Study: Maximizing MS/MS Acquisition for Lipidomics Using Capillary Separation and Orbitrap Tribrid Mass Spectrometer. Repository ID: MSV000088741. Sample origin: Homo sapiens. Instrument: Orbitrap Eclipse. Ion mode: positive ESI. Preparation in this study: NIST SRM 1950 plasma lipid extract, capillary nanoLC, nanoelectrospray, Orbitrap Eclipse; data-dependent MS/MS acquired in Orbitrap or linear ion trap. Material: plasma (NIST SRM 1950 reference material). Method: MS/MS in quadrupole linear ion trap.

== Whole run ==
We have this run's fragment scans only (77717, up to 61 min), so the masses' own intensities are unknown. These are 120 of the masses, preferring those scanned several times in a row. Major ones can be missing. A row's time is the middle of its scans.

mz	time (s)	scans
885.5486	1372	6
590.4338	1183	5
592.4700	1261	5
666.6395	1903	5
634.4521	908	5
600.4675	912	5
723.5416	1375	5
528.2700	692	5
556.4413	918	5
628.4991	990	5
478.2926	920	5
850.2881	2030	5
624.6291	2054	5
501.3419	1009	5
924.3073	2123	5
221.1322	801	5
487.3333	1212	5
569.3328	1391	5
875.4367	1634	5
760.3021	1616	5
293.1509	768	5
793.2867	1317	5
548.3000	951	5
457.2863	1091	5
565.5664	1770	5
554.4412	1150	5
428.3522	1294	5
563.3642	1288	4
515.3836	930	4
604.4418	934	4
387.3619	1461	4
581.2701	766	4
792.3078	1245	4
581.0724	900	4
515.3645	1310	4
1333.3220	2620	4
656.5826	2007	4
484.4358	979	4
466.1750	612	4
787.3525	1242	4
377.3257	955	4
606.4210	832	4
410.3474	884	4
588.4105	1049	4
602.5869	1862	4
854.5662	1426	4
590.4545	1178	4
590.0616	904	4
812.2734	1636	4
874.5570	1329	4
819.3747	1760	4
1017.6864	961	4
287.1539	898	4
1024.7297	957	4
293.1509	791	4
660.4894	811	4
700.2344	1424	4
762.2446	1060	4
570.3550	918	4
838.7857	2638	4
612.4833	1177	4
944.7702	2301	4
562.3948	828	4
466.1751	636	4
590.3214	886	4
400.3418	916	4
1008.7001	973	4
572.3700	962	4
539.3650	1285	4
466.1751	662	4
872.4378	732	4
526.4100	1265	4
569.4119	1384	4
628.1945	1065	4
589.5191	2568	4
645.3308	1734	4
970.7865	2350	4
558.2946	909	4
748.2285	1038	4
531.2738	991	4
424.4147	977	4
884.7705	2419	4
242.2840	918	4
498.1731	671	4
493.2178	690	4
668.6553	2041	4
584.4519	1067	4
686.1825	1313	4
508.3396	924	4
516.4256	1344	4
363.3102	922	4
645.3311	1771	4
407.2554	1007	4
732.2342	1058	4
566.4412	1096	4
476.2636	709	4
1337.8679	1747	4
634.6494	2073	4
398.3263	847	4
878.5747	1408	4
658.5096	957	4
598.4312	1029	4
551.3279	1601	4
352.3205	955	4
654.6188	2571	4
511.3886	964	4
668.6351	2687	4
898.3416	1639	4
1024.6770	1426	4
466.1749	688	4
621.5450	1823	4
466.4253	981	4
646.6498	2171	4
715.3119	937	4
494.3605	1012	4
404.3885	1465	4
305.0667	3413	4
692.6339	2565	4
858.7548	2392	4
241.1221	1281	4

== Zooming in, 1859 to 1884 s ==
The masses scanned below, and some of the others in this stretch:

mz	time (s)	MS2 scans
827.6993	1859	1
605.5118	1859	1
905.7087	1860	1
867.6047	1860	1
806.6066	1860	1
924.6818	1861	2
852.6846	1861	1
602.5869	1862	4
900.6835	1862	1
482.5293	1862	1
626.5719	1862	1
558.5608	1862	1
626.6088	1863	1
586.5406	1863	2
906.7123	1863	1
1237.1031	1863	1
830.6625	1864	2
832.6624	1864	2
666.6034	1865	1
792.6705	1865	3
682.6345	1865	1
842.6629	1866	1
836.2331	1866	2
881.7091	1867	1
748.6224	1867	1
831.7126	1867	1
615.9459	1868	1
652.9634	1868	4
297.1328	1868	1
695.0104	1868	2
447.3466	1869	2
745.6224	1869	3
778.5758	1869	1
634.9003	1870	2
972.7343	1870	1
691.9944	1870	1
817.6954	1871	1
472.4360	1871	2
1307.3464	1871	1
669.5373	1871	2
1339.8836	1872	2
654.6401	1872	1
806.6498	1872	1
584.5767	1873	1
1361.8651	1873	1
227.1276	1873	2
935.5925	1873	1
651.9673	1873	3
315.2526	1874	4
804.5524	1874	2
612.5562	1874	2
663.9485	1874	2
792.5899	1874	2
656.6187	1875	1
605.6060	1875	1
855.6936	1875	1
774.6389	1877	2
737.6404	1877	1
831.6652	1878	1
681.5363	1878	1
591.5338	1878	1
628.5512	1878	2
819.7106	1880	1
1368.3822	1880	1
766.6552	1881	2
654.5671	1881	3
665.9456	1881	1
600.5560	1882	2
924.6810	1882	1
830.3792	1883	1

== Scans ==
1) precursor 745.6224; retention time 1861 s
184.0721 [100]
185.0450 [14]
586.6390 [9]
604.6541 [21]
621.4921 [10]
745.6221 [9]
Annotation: [M+H]+ of SM 37:1;O2, C42H85N2O6P (rule-based lipid annotation).

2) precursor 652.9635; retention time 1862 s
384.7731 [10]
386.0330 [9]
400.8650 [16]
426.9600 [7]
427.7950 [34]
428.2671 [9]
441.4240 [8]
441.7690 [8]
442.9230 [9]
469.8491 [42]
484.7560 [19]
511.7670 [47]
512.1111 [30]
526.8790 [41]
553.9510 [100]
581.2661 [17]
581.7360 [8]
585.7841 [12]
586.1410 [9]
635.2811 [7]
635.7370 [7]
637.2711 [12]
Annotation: Likely inorganic or metal-containing ion.

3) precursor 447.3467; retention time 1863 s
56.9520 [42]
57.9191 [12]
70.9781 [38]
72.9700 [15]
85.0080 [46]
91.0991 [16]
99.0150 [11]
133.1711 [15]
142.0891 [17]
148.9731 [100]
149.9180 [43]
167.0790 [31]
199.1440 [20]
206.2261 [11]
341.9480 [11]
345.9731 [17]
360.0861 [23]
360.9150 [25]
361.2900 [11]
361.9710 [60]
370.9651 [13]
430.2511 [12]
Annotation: Ion formula probably C28H47O4+. Some main peaks are unassigned, so the spectrum may be mixed.

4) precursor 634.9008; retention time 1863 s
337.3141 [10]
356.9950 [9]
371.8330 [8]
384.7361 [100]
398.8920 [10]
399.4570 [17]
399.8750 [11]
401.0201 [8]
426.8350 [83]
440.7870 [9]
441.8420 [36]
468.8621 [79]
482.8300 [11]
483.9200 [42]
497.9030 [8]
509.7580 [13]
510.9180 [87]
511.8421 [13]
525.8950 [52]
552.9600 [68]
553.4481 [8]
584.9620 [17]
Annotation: Likely inorganic or metal-containing ion.

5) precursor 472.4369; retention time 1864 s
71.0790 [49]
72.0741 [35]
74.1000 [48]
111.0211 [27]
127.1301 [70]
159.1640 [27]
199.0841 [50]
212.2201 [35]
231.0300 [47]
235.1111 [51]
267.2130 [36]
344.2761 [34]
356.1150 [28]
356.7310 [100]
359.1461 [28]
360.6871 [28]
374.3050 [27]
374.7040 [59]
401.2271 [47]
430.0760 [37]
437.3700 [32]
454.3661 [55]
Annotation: Ion formula probably C28H58NO4+. This ion alone may not settle the call. Some main peaks are unassigned, so the spectrum may be mixed.

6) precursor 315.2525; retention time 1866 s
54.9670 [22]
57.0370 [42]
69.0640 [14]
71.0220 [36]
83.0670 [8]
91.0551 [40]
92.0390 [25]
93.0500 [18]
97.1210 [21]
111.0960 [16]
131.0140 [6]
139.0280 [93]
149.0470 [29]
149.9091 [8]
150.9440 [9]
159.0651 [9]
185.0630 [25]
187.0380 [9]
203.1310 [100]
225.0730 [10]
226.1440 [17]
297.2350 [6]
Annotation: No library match. Formula: undetermined.

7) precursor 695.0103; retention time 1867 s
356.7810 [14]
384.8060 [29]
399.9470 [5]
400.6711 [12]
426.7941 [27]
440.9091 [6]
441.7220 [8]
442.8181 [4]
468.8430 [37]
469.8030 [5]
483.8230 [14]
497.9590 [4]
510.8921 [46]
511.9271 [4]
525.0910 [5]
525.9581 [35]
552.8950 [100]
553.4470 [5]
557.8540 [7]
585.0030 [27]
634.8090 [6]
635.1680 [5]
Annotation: Likely inorganic or metal-containing ion.

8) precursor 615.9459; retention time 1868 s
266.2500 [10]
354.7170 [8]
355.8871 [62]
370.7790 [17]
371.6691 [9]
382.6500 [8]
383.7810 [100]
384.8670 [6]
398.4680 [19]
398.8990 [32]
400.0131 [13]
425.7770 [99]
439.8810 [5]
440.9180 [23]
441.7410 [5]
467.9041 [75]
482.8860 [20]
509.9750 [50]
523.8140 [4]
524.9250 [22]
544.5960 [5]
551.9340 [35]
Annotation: Likely inorganic or metal-containing ion.

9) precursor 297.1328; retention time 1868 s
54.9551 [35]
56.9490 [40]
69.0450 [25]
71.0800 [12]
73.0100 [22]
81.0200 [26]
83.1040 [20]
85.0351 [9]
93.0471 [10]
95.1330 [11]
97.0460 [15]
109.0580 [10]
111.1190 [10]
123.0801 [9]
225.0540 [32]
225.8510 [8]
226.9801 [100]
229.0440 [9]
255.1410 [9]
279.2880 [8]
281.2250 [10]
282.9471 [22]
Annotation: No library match. Formula: undetermined.

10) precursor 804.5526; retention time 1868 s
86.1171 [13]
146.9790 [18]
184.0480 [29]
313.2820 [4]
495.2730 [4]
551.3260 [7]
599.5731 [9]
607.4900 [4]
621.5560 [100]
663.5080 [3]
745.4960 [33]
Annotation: C44H80NNaO8P+; most likely C44H80NO8P as [M+Na]+. No structure assigned. This scan alone may not settle the call.

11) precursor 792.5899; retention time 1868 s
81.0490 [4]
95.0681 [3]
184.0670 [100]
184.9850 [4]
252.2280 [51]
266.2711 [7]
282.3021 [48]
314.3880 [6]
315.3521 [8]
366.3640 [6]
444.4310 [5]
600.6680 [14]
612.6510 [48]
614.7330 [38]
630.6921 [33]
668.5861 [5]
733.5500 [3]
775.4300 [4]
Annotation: Ion formula probably C46H83NO7P+. Some main peaks are unassigned, so the spectrum may be mixed.

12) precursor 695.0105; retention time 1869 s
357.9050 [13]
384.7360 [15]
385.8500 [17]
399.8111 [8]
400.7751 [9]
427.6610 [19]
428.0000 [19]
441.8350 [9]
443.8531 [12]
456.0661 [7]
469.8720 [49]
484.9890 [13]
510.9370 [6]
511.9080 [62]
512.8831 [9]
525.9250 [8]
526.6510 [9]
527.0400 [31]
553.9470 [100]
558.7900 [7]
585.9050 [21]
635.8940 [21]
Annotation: Likely inorganic or metal-containing ion.

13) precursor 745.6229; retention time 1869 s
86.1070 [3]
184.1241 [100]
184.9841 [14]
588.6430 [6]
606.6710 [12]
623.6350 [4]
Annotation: Tentatively the lipid SM 37:0;O3 (C42H87N2O7P, [M+H-H2O]+).

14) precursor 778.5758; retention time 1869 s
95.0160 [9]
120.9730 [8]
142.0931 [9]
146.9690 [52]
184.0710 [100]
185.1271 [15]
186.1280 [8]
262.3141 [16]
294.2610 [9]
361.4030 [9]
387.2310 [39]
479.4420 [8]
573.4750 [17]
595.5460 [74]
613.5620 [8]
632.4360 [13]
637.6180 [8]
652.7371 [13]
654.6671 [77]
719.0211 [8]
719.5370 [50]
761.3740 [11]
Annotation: Ion formula probably C45H81NO7P+.

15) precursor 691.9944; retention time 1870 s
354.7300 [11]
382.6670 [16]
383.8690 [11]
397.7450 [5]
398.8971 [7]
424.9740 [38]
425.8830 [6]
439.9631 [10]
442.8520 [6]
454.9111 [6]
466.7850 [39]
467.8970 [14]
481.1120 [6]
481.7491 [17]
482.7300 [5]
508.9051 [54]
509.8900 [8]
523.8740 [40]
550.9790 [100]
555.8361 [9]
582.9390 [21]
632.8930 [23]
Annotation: Likely inorganic or metal-containing ion.

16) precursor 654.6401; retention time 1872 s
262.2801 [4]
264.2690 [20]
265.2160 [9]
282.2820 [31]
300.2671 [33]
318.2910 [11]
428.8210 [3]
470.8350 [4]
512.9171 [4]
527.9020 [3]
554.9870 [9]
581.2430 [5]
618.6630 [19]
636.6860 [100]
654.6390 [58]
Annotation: Ion formula probably C41H84NO4+. Some main peaks are unassigned, so the spectrum may be mixed.

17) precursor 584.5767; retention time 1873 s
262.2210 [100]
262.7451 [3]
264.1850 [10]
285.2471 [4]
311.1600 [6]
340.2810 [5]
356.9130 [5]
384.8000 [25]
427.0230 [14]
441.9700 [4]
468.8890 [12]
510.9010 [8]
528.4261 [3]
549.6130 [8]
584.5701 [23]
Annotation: Ion formula probably C40H74NO+. This ion alone may not settle the call. Some main peaks are unassigned, so the spectrum may be mixed.

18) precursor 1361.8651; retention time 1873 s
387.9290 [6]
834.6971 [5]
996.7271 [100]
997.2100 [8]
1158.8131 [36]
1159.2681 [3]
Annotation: Ion formula probably C68H126N2NaO23+.

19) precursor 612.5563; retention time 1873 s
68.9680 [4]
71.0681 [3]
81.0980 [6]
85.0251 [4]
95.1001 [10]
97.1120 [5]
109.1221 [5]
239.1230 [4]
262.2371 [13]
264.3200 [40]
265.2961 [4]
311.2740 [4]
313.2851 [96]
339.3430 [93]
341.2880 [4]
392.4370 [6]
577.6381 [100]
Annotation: Ion formula probably C37H74NO5+. Some main peaks are unassigned, so the spectrum may be mixed.

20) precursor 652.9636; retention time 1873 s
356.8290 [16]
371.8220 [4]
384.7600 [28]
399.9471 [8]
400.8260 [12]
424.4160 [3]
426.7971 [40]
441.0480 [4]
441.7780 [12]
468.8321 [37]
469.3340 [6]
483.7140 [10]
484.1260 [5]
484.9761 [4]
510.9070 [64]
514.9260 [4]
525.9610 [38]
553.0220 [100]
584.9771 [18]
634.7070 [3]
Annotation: Likely inorganic or metal-containing ion.

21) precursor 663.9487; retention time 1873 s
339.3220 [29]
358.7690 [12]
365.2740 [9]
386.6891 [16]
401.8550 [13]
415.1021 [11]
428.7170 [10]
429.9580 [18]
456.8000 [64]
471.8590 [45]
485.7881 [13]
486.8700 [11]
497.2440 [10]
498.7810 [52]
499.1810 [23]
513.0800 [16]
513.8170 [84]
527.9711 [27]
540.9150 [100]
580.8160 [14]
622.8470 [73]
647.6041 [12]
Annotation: Likely inorganic or metal-containing ion.

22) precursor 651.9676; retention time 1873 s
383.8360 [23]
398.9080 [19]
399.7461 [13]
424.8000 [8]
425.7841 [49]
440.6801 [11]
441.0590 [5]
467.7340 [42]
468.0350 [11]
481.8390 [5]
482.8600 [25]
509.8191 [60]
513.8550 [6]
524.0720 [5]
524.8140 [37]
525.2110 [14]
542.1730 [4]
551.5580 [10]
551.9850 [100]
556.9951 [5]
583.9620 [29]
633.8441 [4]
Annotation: Likely inorganic or metal-containing ion.

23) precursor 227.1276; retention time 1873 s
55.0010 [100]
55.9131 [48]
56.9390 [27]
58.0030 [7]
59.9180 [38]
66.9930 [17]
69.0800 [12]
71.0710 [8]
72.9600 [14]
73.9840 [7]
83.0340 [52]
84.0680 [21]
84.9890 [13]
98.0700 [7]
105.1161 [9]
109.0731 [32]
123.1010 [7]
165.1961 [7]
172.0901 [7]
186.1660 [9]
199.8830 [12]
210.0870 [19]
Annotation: Ion formula C12H19O4+; adduct and structure open. This scan alone may not settle the call. Some main peaks are unassigned, so the spectrum may be mixed.

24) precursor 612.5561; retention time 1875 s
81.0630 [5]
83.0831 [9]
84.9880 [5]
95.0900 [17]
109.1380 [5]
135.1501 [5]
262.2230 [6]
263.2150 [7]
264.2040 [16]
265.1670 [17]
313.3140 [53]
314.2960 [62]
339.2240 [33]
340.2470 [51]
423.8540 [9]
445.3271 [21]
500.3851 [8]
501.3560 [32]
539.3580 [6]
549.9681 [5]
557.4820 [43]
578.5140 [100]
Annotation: Ion formula probably C37H74NO5+. Some main peaks are unassigned, so the spectrum may be mixed.

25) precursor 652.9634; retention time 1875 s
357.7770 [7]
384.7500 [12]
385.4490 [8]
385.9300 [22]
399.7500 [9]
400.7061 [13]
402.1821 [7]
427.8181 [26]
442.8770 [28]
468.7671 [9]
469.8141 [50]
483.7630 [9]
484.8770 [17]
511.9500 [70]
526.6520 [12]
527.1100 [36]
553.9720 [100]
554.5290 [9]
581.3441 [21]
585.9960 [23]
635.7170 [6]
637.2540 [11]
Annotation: Likely inorganic or metal-containing ion.

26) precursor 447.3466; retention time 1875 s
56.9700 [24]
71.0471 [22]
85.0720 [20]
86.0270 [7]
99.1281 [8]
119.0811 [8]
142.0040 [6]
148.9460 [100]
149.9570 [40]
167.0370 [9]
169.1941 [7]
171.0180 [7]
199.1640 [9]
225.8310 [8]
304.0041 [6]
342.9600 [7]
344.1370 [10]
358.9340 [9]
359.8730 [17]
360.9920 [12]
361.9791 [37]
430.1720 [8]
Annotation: Ion formula probably C28H47O4+. Some main peaks are unassigned, so the spectrum may be mixed.

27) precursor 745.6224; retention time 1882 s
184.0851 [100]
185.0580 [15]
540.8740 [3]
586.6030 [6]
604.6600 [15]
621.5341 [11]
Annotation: Ion formula probably C42H86N2O6P+.

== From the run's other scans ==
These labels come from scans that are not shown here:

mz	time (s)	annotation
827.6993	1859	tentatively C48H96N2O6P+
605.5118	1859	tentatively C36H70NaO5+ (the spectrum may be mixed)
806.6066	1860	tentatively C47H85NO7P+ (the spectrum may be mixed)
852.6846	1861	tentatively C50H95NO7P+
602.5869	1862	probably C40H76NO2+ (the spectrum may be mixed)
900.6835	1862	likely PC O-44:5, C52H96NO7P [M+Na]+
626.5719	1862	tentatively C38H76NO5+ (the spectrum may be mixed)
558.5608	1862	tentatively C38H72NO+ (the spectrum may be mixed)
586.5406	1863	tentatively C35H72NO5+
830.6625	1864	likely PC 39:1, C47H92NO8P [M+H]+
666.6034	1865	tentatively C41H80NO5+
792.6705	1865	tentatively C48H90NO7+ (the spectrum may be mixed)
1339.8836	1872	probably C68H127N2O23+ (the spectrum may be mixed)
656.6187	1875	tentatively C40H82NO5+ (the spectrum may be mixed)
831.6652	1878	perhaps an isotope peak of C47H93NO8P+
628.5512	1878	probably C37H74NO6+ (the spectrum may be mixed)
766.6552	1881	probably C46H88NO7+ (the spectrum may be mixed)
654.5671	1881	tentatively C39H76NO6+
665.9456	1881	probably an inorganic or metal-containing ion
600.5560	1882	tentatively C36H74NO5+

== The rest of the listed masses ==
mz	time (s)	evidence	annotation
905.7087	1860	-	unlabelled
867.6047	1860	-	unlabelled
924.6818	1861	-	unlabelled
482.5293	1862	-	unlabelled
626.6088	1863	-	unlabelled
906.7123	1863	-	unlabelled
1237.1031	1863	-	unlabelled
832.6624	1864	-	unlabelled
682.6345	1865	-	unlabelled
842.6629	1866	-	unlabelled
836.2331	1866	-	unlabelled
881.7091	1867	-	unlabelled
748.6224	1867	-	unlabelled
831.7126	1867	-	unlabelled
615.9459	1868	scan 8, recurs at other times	probably an inorganic or metal-containing ion (perhaps background, or a peak's tail)
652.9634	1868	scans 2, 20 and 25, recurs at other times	probably an inorganic or metal-containing ion (perhaps background, or a peak's tail)
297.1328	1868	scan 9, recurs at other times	unlabelled (perhaps background, or a peak's tail)
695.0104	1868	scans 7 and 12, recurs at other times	probably an inorganic or metal-containing ion (perhaps background, or a peak's tail)
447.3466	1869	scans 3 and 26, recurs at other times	tentatively C28H47O4+ (the spectrum may be mixed) (perhaps background, or a peak's tail)
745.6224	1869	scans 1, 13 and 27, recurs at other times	SM 37:1;O2, C42H85N2O6P [M+H]+ (perhaps background, or a peak's tail)
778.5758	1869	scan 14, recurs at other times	tentatively C45H81NO7P+ (perhaps background, or a peak's tail)
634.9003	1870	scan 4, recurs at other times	probably an inorganic or metal-containing ion (perhaps background, or a peak's tail)
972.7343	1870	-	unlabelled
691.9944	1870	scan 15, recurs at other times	probably an inorganic or metal-containing ion (perhaps background, or a peak's tail)
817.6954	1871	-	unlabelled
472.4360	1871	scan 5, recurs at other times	tentatively C28H58NO4+ (the spectrum may be mixed) (perhaps background, or a peak's tail)
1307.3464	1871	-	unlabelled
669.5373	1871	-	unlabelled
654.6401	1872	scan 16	tentatively C41H84NO4+ (the spectrum may be mixed)
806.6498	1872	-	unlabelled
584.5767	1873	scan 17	tentatively C40H74NO+ (the spectrum may be mixed)
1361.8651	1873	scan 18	tentatively C68H126N2NaO23+
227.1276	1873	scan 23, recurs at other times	probably C12H19O4+ (the spectrum may be mixed) (perhaps background, or a peak's tail)
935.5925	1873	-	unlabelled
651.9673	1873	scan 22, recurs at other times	probably an inorganic or metal-containing ion (perhaps background, or a peak's tail)
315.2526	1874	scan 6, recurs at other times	unlabelled (perhaps background, or a peak's tail)
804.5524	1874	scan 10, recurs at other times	probably C44H80NO8P [M+Na]+ (perhaps background, or a peak's tail)
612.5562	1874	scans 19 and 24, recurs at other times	tentatively C37H74NO5+ (the spectrum may be mixed) (perhaps background, or a peak's tail)
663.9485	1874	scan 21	probably an inorganic or metal-containing ion
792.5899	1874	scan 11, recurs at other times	tentatively C46H83NO7P+ (the spectrum may be mixed) (perhaps background, or a peak's tail)
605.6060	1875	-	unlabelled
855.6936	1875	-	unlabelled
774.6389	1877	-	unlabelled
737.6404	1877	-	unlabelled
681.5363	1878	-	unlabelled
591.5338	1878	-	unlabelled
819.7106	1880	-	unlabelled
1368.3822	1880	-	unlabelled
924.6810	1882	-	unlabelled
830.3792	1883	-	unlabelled